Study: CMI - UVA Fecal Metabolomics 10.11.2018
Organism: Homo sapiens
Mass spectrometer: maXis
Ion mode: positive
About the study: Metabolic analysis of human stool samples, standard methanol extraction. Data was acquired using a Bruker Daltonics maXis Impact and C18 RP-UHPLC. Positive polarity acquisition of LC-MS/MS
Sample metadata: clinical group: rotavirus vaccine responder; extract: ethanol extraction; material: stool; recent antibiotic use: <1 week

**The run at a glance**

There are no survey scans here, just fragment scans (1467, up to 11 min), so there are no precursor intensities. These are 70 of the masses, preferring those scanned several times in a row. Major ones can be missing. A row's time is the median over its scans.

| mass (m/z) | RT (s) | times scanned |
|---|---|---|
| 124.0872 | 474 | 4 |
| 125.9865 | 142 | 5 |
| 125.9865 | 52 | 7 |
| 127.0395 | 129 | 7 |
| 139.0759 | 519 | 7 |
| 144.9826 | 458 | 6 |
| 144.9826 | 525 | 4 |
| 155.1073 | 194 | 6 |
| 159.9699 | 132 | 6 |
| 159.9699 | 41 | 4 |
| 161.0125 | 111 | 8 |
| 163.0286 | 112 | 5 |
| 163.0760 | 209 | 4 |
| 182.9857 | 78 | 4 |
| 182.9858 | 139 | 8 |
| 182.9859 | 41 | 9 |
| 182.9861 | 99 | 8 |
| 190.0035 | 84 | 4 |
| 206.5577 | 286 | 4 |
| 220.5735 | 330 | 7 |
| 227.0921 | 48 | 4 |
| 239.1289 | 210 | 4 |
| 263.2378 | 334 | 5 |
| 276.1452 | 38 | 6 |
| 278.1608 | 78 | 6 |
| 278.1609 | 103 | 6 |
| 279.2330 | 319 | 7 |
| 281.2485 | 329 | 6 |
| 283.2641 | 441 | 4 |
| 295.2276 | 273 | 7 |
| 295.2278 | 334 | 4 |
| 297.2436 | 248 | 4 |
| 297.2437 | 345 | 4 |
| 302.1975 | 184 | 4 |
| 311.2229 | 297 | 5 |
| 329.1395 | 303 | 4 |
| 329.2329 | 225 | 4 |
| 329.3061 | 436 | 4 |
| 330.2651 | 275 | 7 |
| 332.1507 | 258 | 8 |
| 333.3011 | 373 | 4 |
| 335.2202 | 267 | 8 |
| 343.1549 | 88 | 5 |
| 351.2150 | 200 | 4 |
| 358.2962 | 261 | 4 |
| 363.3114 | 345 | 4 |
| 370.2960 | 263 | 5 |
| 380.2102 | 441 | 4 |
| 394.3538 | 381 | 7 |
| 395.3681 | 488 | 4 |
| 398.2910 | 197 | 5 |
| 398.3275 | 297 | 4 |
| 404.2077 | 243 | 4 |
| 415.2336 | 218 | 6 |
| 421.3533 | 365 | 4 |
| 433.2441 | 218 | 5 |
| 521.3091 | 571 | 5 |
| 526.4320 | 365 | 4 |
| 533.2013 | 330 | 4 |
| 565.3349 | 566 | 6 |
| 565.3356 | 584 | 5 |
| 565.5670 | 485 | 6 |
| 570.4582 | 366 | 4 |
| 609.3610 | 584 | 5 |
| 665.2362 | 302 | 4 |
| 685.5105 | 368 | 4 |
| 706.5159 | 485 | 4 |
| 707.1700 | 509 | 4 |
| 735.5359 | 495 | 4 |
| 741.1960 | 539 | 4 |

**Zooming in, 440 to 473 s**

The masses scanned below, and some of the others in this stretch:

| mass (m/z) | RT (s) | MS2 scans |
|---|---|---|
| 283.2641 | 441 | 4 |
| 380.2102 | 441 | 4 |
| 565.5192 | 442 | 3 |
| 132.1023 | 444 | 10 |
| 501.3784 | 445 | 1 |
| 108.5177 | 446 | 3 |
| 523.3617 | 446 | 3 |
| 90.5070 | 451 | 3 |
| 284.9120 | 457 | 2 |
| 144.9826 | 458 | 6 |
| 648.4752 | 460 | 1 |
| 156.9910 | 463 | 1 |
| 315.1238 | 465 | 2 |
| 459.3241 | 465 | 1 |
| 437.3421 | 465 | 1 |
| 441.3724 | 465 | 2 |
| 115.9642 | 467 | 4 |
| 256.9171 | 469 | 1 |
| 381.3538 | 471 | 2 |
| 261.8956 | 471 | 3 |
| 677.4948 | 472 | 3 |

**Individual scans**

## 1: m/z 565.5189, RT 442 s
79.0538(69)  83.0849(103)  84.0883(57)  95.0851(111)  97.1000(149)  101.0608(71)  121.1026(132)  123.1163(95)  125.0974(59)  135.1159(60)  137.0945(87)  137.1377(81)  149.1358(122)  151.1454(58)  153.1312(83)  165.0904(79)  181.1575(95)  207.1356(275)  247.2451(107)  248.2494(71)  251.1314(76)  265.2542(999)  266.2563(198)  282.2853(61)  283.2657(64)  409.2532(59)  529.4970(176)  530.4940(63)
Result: Tentative composition C36H69O4+. Likely class: Fatty Acyls. A better scan would help confirm this.
Fragment ions: 265.2542 C18H33O+; 125.0974 C8H13O+; 123.1163 C9H15+; 101.0608 C5H9O2+; 95.0851 C7H11+; 83.0849 C6H11+; 79.0538 C6H7+

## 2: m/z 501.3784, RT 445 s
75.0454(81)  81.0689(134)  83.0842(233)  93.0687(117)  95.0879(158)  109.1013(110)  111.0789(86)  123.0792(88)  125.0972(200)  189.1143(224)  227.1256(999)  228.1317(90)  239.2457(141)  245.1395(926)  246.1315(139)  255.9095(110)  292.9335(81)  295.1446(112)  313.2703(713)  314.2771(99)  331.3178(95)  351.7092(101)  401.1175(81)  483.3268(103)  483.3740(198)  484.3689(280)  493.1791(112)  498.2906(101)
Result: Tentative composition C28H53O7+. A better scan would help confirm this.

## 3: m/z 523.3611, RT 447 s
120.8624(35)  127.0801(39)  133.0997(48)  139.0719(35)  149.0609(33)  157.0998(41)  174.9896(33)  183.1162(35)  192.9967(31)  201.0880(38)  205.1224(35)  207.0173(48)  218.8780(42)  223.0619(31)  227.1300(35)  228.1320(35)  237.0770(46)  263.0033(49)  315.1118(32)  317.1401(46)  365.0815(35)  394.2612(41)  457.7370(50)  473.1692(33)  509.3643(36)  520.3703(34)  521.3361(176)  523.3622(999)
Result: Tentative composition C28H52NaO7+. A better scan would help confirm this.

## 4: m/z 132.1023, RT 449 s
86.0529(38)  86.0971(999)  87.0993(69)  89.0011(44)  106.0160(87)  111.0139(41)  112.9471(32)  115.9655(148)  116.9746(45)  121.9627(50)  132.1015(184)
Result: [M+H]+ of C6H13NO2; a weak lead is Leucine, CC(C)CC(N)C(=O)O or something close to it. Likely class: Carboxylic acids and derivatives.
Fragment ions: 132.1015 C6H14NO2+ (precursor); 86.0971 C5H12N+ (loss of CH2O2)

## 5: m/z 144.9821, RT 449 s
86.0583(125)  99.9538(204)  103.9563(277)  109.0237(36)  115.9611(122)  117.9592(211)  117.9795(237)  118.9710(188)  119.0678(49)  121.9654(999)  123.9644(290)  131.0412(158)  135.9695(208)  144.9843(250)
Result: Likely inorganic or metal-containing ion.

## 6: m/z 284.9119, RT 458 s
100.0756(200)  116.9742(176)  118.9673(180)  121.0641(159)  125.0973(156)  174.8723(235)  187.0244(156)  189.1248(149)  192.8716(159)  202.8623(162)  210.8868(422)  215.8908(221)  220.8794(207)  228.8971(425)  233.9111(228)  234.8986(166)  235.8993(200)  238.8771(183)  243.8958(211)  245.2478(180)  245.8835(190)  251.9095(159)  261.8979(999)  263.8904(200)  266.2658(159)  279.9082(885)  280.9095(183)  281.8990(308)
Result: Likely inorganic or metal-containing ion.

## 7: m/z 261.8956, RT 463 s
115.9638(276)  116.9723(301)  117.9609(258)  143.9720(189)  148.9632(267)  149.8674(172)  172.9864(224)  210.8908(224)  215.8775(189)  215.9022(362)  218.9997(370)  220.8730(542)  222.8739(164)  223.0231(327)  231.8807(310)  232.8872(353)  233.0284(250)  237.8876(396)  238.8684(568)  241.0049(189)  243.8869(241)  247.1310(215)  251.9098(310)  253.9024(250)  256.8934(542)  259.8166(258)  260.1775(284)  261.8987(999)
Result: Likely inorganic or metal-containing ion.

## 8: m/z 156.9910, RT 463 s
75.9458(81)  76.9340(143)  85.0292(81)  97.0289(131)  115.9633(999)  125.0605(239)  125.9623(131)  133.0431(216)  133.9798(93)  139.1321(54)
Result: Likely inorganic or metal-containing ion. A better scan would help confirm this.

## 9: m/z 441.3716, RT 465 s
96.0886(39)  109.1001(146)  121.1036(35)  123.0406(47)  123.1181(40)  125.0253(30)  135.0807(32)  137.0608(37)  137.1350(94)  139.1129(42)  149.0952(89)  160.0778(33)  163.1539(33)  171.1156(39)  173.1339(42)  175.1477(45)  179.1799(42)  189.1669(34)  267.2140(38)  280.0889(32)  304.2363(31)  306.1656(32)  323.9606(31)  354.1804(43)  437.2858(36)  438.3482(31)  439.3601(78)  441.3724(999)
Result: Small ions: 137.0608 C8H9O2+, 135.0807 C9H11O+.

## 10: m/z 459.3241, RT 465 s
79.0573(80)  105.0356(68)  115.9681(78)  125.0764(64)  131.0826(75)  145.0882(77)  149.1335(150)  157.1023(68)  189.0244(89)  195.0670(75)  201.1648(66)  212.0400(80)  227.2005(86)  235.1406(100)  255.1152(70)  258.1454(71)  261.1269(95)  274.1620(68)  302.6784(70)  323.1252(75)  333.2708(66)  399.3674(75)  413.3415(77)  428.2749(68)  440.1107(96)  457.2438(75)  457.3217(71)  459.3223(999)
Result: Tentative composition C30H44NaO2+. Another ion of the same compound would help confirm this.

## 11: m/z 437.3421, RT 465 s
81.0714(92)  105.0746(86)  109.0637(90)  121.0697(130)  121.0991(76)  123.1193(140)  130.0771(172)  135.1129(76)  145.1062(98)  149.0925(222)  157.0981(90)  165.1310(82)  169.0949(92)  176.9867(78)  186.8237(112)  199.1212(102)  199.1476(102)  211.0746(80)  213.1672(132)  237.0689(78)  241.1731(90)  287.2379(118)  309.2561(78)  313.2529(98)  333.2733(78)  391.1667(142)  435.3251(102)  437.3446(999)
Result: Tentative composition C30H45O2+. A better scan would help confirm this.

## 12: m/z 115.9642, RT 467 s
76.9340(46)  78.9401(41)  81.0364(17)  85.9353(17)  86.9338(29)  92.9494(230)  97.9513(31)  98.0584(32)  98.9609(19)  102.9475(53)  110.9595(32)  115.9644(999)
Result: Likely inorganic or metal-containing ion.

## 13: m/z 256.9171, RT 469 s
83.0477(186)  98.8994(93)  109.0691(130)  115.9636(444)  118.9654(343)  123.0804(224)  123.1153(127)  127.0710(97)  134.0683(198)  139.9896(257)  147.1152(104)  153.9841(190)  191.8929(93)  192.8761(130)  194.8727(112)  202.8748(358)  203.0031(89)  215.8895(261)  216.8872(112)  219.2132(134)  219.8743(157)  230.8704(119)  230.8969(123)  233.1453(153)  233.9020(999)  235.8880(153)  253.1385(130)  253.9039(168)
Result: Likely inorganic or metal-containing ion.

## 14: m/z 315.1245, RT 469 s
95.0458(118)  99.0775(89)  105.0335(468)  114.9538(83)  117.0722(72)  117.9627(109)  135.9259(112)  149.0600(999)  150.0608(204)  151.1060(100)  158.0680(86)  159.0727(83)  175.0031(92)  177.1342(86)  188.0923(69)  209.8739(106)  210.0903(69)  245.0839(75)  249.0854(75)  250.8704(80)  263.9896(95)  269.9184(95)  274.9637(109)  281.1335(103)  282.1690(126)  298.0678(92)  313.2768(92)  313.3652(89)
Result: [M+H]+ of C18H18O5; a weak lead is Diethylene glycol dibenzoate, O=C(OCCOCCOC(=O)c1ccccc1)c1ccccc1 or something close to it.
Structure candidates for C18H18O5 [M+H]+, most likely first: 45% Diethylene glycol dibenzoate, O=C(OCCOCCOC(=O)c1ccccc1)c1ccccc1; 55% not listed
Fragment ions: 149.0600 C9H9O2+; 105.0335 C7H5O+

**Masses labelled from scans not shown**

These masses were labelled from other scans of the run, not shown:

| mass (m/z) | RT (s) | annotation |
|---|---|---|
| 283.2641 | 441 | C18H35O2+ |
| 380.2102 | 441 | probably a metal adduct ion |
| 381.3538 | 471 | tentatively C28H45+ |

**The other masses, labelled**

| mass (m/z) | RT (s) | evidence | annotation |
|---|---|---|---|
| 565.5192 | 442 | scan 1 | tentatively C36H69O4+ |
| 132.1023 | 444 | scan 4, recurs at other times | tentatively Leucine or an isomer, C6H13NO2 [M+H]+ (perhaps background, or a peak's tail) |
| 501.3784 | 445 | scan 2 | tentatively C28H53O7+ |
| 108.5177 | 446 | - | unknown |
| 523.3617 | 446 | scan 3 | tentatively C28H52NaO7+ |
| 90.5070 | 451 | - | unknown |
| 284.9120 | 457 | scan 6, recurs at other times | probably an inorganic or metal-containing ion (perhaps background, or a peak's tail) |
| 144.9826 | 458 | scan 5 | probably an inorganic or metal-containing ion |
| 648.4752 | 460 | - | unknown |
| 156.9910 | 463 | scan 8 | probably an inorganic or metal-containing ion |
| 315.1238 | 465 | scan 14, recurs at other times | tentatively Diethylene glycol dibenzoate or an isomer, C18H18O5 [M+H]+, usually a lab contaminant (perhaps background, or a peak's tail) |
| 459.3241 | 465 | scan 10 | tentatively C30H44NaO2+ |
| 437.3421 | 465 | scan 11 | tentatively C30H45O2+ |
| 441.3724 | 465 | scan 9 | unknown |
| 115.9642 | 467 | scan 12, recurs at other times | probably an inorganic or metal-containing ion (perhaps background, or a peak's tail) |
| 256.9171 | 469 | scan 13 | probably an inorganic or metal-containing ion |
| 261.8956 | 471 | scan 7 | probably an inorganic or metal-containing ion |
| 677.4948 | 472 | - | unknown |